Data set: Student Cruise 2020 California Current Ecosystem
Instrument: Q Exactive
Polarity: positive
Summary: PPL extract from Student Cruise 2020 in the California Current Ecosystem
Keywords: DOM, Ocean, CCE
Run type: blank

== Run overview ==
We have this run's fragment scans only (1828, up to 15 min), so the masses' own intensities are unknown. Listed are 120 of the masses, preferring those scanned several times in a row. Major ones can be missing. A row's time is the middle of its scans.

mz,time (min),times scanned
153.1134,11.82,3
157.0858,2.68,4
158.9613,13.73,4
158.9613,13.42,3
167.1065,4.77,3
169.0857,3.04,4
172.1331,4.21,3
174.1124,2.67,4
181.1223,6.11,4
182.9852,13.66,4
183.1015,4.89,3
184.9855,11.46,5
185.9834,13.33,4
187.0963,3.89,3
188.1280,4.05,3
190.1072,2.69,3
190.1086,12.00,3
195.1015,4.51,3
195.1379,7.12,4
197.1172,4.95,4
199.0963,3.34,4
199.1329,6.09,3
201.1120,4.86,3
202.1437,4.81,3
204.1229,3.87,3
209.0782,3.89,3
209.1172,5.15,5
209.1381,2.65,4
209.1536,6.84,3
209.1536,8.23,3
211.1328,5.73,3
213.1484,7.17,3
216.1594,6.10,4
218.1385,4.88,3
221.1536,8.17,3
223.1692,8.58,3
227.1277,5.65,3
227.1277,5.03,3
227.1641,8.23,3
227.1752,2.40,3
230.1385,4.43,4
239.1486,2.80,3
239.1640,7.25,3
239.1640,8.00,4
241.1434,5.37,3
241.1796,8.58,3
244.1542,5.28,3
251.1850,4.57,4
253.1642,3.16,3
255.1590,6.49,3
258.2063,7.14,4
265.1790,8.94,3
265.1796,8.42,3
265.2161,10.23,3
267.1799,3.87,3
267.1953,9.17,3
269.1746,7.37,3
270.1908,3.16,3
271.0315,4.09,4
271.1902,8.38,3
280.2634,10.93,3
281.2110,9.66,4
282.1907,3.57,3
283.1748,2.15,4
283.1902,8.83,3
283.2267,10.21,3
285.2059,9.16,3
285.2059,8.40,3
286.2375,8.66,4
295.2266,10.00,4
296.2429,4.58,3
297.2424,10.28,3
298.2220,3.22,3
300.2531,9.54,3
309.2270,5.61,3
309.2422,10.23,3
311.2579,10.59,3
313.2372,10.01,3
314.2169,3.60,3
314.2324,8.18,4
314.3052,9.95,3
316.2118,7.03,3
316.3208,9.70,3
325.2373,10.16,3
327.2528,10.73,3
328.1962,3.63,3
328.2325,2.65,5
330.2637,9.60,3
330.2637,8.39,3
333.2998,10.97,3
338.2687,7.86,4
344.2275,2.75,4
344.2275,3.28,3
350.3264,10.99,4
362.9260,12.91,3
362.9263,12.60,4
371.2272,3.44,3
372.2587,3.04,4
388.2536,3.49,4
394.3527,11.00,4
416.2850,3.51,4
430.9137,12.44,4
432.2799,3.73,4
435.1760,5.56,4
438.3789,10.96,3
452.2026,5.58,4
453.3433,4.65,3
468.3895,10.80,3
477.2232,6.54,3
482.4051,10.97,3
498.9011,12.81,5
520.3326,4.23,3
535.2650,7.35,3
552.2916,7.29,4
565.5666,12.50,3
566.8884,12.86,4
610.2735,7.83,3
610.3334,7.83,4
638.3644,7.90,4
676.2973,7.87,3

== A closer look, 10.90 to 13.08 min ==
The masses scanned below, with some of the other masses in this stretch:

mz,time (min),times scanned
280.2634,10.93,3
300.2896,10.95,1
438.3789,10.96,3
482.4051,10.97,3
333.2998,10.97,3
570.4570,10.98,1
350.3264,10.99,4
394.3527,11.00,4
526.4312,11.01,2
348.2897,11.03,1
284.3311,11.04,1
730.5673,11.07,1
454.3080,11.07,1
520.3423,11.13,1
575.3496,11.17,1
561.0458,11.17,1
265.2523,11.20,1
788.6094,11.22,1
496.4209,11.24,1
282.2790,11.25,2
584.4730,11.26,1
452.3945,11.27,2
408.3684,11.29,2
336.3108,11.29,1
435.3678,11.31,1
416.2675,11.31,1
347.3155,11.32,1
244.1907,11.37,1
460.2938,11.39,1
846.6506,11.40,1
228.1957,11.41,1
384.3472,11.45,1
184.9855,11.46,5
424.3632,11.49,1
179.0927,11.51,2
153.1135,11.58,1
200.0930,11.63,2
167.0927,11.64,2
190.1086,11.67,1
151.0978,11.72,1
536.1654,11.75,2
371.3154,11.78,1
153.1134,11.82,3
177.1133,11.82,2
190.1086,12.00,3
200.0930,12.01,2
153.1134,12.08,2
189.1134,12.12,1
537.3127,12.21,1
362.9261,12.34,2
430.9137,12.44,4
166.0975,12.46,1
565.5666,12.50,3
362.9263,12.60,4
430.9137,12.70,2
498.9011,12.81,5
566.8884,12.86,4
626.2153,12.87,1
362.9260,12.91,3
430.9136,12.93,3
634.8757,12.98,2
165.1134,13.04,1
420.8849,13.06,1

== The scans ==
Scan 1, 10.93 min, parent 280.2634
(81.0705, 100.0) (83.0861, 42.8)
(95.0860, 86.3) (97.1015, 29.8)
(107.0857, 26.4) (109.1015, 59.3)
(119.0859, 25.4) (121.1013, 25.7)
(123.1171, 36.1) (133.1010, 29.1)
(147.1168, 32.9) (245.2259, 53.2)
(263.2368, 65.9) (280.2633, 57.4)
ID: Probably FA 18:2 amide, C18H33NO, as [M+H]+.
Annotated peaks:
280.2633 C18H34NO+ (precursor)
263.2368 C18H31O+ (NH3 lost)
147.1168 C11H15+
133.1010 C10H13+
123.1171 C9H15+ (C9H19NO lost)
119.0859 C9H11+
109.1015 C8H13+ (C10H21NO lost)
107.0857 C8H11+ (C10H23NO lost)
97.1015 C7H13+ (C11H21NO lost)
95.0860 C7H11+ (C11H23NO lost)
83.0861 C6H11+ (C12H23NO lost)
81.0705 C6H9+ (C12H25NO lost)

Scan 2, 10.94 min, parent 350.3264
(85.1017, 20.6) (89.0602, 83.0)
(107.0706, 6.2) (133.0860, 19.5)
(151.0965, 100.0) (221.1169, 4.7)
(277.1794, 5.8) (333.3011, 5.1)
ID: Tentatively 2-[2-(2-tridecoxyethoxy)ethoxy]ethanol, CCCCCCCCCCCCCOCCOCCOCCO or a related isomer (C19H40O4, [M+NH4]+). Likely class: Organooxygen compounds.
Annotated peaks:
333.3011 C19H41O4+ (NH3 lost)
151.0965 C6H15O4+ (C13H29N lost)
107.0706 C4H11O3+
85.1017 C6H13+

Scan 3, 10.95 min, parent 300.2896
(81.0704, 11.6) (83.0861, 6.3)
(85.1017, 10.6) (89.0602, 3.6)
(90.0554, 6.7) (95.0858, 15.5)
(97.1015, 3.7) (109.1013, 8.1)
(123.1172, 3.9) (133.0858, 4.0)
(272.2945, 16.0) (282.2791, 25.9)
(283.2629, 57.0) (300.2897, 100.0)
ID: [M+H]+ of C18H37NO2; probably Palmitoylethanolamide, CCCCCCCCCCCCCCCC(=O)NCCO or a near isomer. Likely class: Organonitrogen compounds.
Annotated peaks:
300.2897 C18H38NO2+ (precursor)
283.2629 C18H35O2+ (NH3 lost)
282.2791 C18H36NO+ (H2O lost)
272.2945 C17H38NO+ (CO lost)
123.1172 C9H15+
109.1013 C8H13+
97.1015 C7H13+
95.0858 C7H11+
90.0554 C3H8NO2+
85.1017 C6H13+
83.0861 C6H11+
81.0704 C6H9+

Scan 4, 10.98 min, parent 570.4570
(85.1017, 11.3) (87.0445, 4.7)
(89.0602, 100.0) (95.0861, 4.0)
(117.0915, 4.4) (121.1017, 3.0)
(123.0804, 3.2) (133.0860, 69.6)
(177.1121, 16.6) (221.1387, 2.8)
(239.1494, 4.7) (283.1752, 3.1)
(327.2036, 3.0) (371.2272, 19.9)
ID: Likely formula C29H60O9 ([M+NH4]+, ion C29H64NO9+). Likely class: Organooxygen compounds.
Annotated peaks:
239.1494 C10H23O6+
177.1121 C8H17O4+
133.0860 C6H13O3+
117.0915 C6H13O2+
89.0602 C4H9O2+
87.0445 C4H7O2+
85.1017 C6H13+
Chance of each structure for C29H60O9 [M+NH4]+:
CCCCCCCCCCCC(C)OCCOCCOCCOCCOCCOCCOCCOCCO 0.26
CCCCCCCCCCCCCOCCOCCOCCOCCOCCOCCOCCOCCO 0.14
CCCCCCCCCCC(CC)OCCOCCOCCOCCOCCOCCOCCOCCO (in silico) 0.04
CCCCCCC(CCCCCC)OCCOCCOCCOCCOCCOCCOCCOCCO (in silico) 0.03
none of these 0.53

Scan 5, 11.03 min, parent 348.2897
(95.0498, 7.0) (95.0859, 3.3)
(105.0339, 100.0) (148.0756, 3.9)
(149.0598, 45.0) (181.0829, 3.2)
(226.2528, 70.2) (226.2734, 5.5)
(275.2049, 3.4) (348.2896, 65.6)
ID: The ion is C22H38NO2+. Likely class: Benzene and substituted derivatives.
Annotated peaks:
348.2896 C22H38NO2+ (precursor)
226.2528 C15H32N+ (C7H6O2 lost)
149.0598 C9H9O2+ (C13H29N lost)
105.0339 C7H5O+
95.0498 C6H7O+

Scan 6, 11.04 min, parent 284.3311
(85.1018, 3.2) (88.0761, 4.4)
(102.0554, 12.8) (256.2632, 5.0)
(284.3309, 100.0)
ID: Ion formula probably C19H42N+.

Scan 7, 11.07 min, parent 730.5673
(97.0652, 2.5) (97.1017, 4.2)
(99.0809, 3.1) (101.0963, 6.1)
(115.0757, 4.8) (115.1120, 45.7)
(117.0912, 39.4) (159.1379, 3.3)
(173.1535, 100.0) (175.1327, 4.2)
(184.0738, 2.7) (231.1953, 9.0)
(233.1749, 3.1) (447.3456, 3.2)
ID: Likely formula C37H76O12 ([M+NH4]+, ion C37H80NO12+). Likely class: Organooxygen compounds.
Annotated peaks:
231.1953 C13H27O3+
175.1327 C9H19O3+
173.1535 C10H21O2+
117.0912 C6H13O2+
115.1120 C7H15O+
115.0757 C6H11O2+
101.0963 C6H13O+
97.1017 C7H13+
Chance of each structure for C37H76O12 [M+NH4]+:
CCCCOCC(C)OCC(C)OCC(C)OCC(C)OCC(C)OCC(C)OCC(C)OCC(C)OCC(C)OCC(C)OCC(C)O 0.38
CCCCOC(C)COC(C)COC(C)COC(C)COC(C)COC(C)COC(C)COC(C)COC(C)COC(C)COC(C)CO 0.13
CCCCOCCCOCCCOCCCOCCCOCCCOCCCOCCCOCCCOCCCOCCCOCCCO 0.03
none of these 0.46

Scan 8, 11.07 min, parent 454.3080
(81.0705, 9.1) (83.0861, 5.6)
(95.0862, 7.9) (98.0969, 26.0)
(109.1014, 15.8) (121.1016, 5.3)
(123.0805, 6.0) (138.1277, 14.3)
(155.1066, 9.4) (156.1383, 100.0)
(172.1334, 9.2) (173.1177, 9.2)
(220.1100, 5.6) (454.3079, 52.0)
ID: Tentative formulas, best first: C25H45NO4P+, score 0.38. Fragments with one fitting formula: 173.1177 C9H17O3+, 172.1334 C9H18NO2+, 156.1383 C9H18NO+, 155.1066 C9H15O2+, 138.1277 C9H16N+, 123.0805 C8H11O+, 109.1014 C8H13+, 98.0969 C6H12N+, 95.0862 C7H11+, 83.0861 C6H11+, 81.0705 C6H9+.

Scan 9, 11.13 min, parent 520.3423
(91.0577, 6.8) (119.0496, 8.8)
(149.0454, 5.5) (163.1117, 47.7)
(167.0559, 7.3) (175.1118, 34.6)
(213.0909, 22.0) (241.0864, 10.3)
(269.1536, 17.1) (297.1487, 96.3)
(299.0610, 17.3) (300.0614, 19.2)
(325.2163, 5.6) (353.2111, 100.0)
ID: Likely formula C33H42O4 ([M+NH4]+, ion C33H46NO4+).
Annotated peaks:
353.2111 C23H29O3+ (C10H17NO lost)
325.2163 C22H29O2+ (C11H17NO2 lost)
297.1487 C19H21O3+
269.1536 C18H21O2+
241.0864 C15H13O3+
213.0909 C14H13O2+
175.1118 C12H15O+
163.1117 C11H15O+
119.0496 C8H7O+

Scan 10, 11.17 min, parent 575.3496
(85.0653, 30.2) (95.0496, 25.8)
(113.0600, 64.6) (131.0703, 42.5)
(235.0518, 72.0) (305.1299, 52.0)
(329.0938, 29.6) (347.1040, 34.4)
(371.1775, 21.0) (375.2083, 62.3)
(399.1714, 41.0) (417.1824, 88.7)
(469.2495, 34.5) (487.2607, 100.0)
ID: Fragments with one fitting formula: 131.0703 C6H11O3+, 113.0600 C6H9O2+, 95.0496 C6H7O+, 85.0653 C5H9O+.

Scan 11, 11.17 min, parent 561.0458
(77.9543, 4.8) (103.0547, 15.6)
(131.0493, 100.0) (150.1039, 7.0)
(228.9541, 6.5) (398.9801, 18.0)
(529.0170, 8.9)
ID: Tentative formulas, best first: C15H23NaO19P+, score 0.38. Fragments with one fitting formula: 103.0547 C8H7+.

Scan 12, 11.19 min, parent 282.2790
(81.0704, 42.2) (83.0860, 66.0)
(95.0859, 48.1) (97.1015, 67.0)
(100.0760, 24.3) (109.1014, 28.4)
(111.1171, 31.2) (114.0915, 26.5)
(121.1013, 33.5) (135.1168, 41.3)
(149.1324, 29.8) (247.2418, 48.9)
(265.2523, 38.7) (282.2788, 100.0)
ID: Tentatively the lipid FA 18:1 amide (C18H35NO, [M+H]+).
Annotated peaks:
282.2788 C18H36NO+ (precursor)
265.2523 C18H33O+ (NH3 lost)
247.2418 C18H31+ (H2O + NH3 lost)
149.1324 C11H17+
135.1168 C10H15+
114.0915 C6H12NO+ (C12H24 lost)
111.1171 C8H15+ (C10H21NO lost)
109.1014 C8H13+ (C10H23NO lost)
100.0760 C5H10NO+ (C13H26 lost)
97.1015 C7H13+ (C11H23NO lost)
95.0859 C7H11+ (C11H25NO lost)
83.0860 C6H11+ (C12H25NO lost)
81.0704 C6H9+

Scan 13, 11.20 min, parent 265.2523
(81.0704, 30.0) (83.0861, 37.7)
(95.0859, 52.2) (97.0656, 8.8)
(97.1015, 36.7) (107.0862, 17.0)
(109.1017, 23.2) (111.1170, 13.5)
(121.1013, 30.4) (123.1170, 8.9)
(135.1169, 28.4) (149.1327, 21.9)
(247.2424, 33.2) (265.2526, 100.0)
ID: Appears at about the same time as scan 12, and together they fit one molecule, C18H35NO, as [M+H]+ there and [M+H-NH3]+ here. The ion is then C18H33O+.
Annotated peaks:
265.2526 C18H33O+ (precursor)
247.2424 C18H31+ (H2O lost)
149.1327 C11H17+ (C7H16O lost)
135.1169 C10H15+ (C8H18O lost)
123.1170 C9H15+ (C9H18O lost)
111.1170 C8H15+ (C10H18O lost)
109.1017 C8H13+ (C10H20O lost)
107.0862 C8H11+ (C10H22O lost)
97.1015 C7H13+ (C11H20O lost)
97.0656 C6H9O+ (C12H24 lost)
95.0859 C7H11+ (C11H22O lost)
83.0861 C6H11+ (C12H22O lost)
81.0704 C6H9+ (C12H24O lost)

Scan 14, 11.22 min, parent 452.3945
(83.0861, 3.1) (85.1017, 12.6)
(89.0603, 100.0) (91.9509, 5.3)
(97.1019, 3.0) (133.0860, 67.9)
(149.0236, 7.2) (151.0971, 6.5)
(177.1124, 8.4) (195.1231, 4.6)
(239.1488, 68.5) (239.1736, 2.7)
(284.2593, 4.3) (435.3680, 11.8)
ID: [M+NH4]+ of C24H50O6; probably CCCCCCCCCCCCCCOCCOCCOCCOCCOCCO or a near isomer. Likely class: Organooxygen compounds.
Annotated peaks:
435.3680 C24H51O6+ (NH3 lost)
239.1488 C10H23O6+
195.1231 C8H19O5+
151.0971 C6H15O4+
85.1017 C6H13+

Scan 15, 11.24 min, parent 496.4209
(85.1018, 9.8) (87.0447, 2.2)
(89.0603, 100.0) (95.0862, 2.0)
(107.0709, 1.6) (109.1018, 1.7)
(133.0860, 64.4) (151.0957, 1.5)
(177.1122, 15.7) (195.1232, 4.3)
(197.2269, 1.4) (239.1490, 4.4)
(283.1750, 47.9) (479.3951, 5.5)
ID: Likely formula C26H54O7 ([M+NH4]+, ion C26H58NO7+). Likely class: Organooxygen compounds.
Annotated peaks:
479.3951 C26H55O7+ (NH3 lost)
283.1750 C12H27O7+
239.1490 C10H23O6+
195.1232 C8H19O5+
85.1018 C6H13+

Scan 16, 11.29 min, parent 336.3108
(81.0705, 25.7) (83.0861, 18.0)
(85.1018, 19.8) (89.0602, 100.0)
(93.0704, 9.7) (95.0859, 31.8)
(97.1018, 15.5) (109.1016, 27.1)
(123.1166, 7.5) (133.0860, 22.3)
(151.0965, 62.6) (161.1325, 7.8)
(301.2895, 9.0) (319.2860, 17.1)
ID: [M+NH4]+ of C18H38O4; probably Triethylene Glycol Monododecyl Ether, CCCCCCCCCCCCOCCOCCOCCO or a near isomer. Likely class: Organooxygen compounds.
Annotated peaks:
319.2860 C18H39O4+ (NH3 lost)
161.1325 C12H17+
151.0965 C6H15O4+ (C12H27N lost)
123.1166 C9H15+
109.1016 C8H13+
97.1018 C7H13+
95.0859 C7H11+
93.0704 C7H9+
85.1018 C6H13+
83.0861 C6H11+
81.0705 C6H9+

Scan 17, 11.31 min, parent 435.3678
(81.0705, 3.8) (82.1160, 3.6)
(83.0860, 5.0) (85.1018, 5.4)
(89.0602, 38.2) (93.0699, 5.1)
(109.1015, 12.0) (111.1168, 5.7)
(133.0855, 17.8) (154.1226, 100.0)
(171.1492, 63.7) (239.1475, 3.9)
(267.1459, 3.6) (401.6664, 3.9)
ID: Comes out with scan 14, and the two masses fit one molecule, C24H50O6, as [M+NH4]+ there and [M+H]+ here. So this ion is probably C24H51O6+.

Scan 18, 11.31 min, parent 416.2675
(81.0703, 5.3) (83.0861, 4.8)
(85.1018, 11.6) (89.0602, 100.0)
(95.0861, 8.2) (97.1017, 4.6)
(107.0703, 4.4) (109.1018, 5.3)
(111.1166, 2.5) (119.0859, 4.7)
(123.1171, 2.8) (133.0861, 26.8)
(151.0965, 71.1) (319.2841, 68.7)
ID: Tentatively 2-[2-(2-dodecoxyethoxy)ethoxy]ethyl hydrogen sulfate, CCCCCCCCCCCCOCCOCCOCCOS(=O)(=O)O or a related isomer (C18H38O7S, [M+NH4]+). Likely class: Organic sulfuric acids and derivatives.
Annotated peaks:
319.2841 C18H39O4+ (H3NO3S lost)
151.0965 C6H15O4+
133.0861 C6H13O3+
119.0859 C9H11+
109.1018 C8H13+
107.0703 C4H11O3+
97.1017 C7H13+
95.0861 C7H11+
89.0602 C4H9O2+
85.1018 C6H13+
83.0861 C6H11+
81.0703 C6H9+

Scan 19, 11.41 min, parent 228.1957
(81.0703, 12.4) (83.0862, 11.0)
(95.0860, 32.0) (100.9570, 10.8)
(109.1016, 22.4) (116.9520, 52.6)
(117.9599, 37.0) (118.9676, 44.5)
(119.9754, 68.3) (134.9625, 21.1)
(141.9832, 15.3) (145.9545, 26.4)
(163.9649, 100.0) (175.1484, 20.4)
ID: Ion formula probably C13H26NO2+. Much of the strong signal is not assigned to this ion.

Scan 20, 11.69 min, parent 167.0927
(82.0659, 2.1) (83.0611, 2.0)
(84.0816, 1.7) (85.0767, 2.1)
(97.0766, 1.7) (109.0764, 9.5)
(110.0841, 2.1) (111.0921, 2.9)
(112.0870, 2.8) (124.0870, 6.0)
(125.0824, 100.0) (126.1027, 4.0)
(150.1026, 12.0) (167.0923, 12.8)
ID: The ion is C7H11N4O+. Likely class: Organonitrogen compounds.
Annotated peaks:
167.0923 C7H11N4O+ (precursor)
125.0824 C5H9N4+ (C2H2O lost)
124.0870 C6H10N3+ (HNCO lost)
109.0764 C6H9N2+ (CH2N2O lost)

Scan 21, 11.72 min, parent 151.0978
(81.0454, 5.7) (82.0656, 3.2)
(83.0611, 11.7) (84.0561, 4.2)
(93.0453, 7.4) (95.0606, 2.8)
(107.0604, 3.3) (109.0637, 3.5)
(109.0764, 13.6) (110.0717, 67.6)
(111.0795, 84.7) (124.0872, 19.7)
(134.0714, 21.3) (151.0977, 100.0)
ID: The ion is C7H11N4+.
Annotated peaks:
151.0977 C7H11N4+ (precursor)
134.0714 C7H8N3+ (NH3 lost)
124.0872 C6H10N3+ (HCN lost)
110.0717 C5H8N3+ (C2H3N lost)
109.0764 C6H9N2+ (CH2N2 lost)
93.0453 C5H5N2+ (C2H6N2 lost)
84.0561 C3H6N3+ (C4H5N lost)
83.0611 C4H7N2+ (C3H4N2 lost)
81.0454 C4H5N2+ (C3H6N2 lost)

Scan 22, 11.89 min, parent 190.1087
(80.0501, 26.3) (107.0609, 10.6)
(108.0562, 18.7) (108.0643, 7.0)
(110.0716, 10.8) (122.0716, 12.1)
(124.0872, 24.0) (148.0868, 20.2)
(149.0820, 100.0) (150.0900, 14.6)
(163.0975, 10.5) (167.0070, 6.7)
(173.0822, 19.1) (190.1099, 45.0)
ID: The ion is C9H12N5+.
Annotated peaks:
190.1099 C9H12N5+ (precursor)
173.0822 C9H9N4+ (NH3 lost)
163.0975 C8H11N4+ (HCN lost)
150.0900 C7H10N4+•
149.0820 C7H9N4+ (C2H3N lost)
148.0868 C8H10N3+ (CH2N2 lost)
124.0872 C6H10N3+ (C3H2N2 lost)
122.0716 C6H8N3+ (C3H4N2 lost)
110.0716 C5H8N3+ (C4H4N2 lost)
108.0562 C5H6N3+ (C4H6N2 lost)
107.0609 C6H7N2+ (C3H5N3 lost)
80.0501 C5H6N+ (C4H6N4 lost)

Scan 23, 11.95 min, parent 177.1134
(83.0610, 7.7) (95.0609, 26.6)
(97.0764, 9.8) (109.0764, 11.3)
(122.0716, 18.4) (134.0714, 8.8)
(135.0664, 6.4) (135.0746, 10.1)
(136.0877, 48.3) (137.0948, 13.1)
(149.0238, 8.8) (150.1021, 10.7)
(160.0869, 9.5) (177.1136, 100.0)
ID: The ion is C9H13N4+.
Annotated peaks:
177.1136 C9H13N4+ (precursor)
160.0869 C9H10N3+ (NH3 lost)
150.1021 C8H12N3+ (HCN lost)
137.0948 C7H11N3+•
136.0877 C7H10N3+ (C2H3N lost)
135.0664 C6H7N4+ (C3H6 lost)
134.0714 C7H8N3+ (C2H5N lost)
122.0716 C6H8N3+ (C3H5N lost)
109.0764 C6H9N2+ (C3H4N2 lost)
97.0764 C5H9N2+ (C4H4N2 lost)
95.0609 C5H7N2+ (C4H6N2 lost)
83.0610 C4H7N2+ (C5H6N2 lost)

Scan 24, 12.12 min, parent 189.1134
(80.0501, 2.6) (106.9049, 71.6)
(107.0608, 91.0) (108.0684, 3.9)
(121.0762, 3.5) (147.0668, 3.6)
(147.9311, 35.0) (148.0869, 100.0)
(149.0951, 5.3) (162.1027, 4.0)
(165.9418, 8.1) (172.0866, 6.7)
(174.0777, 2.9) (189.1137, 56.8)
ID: The ion is C10H13N4+.
Annotated peaks:
189.1137 C10H13N4+ (precursor)
172.0866 C10H10N3+ (NH3 lost)
162.1027 C9H12N3+ (HCN lost)
148.0869 C8H10N3+ (C2H3N lost)
107.0608 C6H7N2+ (C4H6N2 lost)

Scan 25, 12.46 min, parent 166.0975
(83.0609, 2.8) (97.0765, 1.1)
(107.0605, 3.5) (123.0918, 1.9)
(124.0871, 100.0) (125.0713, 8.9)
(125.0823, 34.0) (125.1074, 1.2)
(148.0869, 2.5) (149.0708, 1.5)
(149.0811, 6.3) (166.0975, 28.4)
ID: Likely formula C8H11N3O ([M+H]+, ion C8H12N3O+).
Annotated peaks:
166.0975 C8H12N3O+ (precursor)
125.0713 C6H9N2O+ (C2H3N lost)
124.0871 C6H10N3+ (C2H2O lost)
Chance of each structure for C8H11N3O [M+H]+:
N-(2,5-dimethylpyrimidin-4-yl)acetamide, CC(=O)Nc1nc(C)ncc1C (in silico) 0.09
CC(=O)Nc1cnc(C)nc1C (in silico) 0.04
CC(=O)Nc1nc(C)cnc1C (in silico) 0.04
none of these 0.83

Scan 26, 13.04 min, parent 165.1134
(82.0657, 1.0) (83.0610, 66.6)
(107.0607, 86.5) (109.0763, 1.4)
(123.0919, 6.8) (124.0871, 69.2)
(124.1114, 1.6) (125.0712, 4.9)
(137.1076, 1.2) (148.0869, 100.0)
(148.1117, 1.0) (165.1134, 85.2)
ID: The ion is C8H13N4+.
Annotated peaks:
165.1134 C8H13N4+ (precursor)
148.0869 C8H10N3+ (NH3 lost)
124.0871 C6H10N3+ (C2H3N lost)
123.0919 C7H11N2+ (CH2N2 lost)
107.0607 C6H7N2+ (C2H6N2 lost)
83.0610 C4H7N2+ (C4H6N2 lost)

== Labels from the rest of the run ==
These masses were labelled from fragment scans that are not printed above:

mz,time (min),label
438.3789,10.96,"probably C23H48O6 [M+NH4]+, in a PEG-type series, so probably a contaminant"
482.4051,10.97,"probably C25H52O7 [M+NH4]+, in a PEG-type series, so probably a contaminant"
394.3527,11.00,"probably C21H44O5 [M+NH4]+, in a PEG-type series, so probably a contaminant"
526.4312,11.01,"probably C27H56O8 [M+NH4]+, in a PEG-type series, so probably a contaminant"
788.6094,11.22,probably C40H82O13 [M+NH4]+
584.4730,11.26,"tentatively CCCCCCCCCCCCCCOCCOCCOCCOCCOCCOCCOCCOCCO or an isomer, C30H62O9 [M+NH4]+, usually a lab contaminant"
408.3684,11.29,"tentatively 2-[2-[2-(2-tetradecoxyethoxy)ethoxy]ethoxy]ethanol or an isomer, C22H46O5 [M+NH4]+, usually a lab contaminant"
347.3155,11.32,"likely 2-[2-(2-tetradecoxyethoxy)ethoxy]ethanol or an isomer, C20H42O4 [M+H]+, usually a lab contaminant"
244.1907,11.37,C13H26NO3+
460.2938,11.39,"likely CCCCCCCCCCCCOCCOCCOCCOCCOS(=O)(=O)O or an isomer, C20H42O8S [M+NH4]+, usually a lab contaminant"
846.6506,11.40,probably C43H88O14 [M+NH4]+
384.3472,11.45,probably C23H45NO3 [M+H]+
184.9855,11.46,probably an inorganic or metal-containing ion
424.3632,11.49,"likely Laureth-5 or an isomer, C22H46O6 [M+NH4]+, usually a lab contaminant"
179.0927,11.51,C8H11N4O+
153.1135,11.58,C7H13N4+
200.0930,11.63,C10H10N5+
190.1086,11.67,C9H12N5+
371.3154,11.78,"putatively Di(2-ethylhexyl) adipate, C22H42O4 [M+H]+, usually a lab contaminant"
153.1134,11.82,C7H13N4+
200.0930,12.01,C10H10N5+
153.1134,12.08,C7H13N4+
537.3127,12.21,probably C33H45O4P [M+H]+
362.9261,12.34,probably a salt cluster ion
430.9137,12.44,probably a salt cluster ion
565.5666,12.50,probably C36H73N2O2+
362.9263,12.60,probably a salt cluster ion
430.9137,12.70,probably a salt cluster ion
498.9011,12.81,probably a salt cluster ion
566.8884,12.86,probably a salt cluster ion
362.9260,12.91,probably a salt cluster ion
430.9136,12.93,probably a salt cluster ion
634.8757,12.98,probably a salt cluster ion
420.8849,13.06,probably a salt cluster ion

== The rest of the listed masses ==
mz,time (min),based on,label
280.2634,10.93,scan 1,"likely FA 18:2 amide, C18H33NO [M+H]+"
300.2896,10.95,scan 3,"likely Palmitoylethanolamide or an isomer, C18H37NO2 [M+H]+"
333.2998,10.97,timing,"probably [M+H]+ of the molecule that gives 350.3264 (tentatively 2-[2-(2-tridecoxyethoxy)ethoxy]ethanol or an isomer), usually a lab contaminant"
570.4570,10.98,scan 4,"probably C29H60O9 [M+NH4]+, in a PEG-type series, so probably a contaminant"
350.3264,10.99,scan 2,"tentatively 2-[2-(2-tridecoxyethoxy)ethoxy]ethanol or an isomer, C19H40O4 [M+NH4]+, usually a lab contaminant"
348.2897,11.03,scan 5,C22H38NO2+
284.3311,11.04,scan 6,tentatively C19H42N+
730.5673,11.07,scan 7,probably C37H76O12 [M+NH4]+
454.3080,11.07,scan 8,unknown
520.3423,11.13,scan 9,probably C33H42O4 [M+NH4]+
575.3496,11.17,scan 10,unknown
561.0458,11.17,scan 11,unknown
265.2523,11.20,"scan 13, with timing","probably [M+H-NH3]+ of the molecule that gives 282.2790 (tentatively FA 18:1 amide), usually a lab contaminant"
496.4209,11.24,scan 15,"probably C26H54O7 [M+NH4]+, in a PEG-type series, so probably a contaminant"
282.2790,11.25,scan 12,"tentatively FA 18:1 amide, C18H35NO [M+H]+, usually a lab contaminant"
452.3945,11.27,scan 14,"likely CCCCCCCCCCCCCCOCCOCCOCCOCCOCCO or an isomer, C24H50O6 [M+NH4]+, usually a lab contaminant"
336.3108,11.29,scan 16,"likely Triethylene Glycol Monododecyl Ether or an isomer, C18H38O4 [M+NH4]+, usually a lab contaminant"
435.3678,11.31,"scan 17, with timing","probably [M+H]+ of the molecule that gives 452.3945 (likely CCCCCCCCCCCCCCOCCOCCOCCOCCOCCO or an isomer), usually a lab contaminant"
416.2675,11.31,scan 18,"tentatively 2-[2-(2-dodecoxyethoxy)ethoxy]ethyl hydrogen sulfate or an isomer, C18H38O7S [M+NH4]+, usually a lab contaminant"
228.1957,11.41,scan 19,tentatively C13H26NO2+ (the spectrum may be mixed)
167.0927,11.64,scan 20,C7H11N4O+
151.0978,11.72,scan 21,C7H11N4+
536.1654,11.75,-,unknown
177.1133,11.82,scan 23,C9H13N4+
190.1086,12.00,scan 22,C9H12N5+
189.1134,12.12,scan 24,C10H13N4+
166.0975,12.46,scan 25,probably C8H11N3O [M+H]+
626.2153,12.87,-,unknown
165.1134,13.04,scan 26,C8H13N4+

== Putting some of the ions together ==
- At 10.99 min, 2 masses probably come from one molecule, tentatively 2-[2-(2-tridecoxyethoxy)ethoxy]ethanol or an isomer (C19H40O4), usually a lab contaminant: 350.3264 [M+NH4]+ and 333.2998 [M+H]+.
- At 11.25 min, 2 masses probably come from one molecule, tentatively FA 18:1 amide (C18H35NO), usually a lab contaminant: 282.2790 [M+H]+ and 265.2523 [M+H-NH3]+.
- At 11.27 min, 2 masses probably come from one molecule, likely CCCCCCCCCCCCCCOCCOCCOCCOCCOCCO or an isomer (C24H50O6), usually a lab contaminant: 452.3945 [M+NH4]+ and 435.3678 [M+H]+.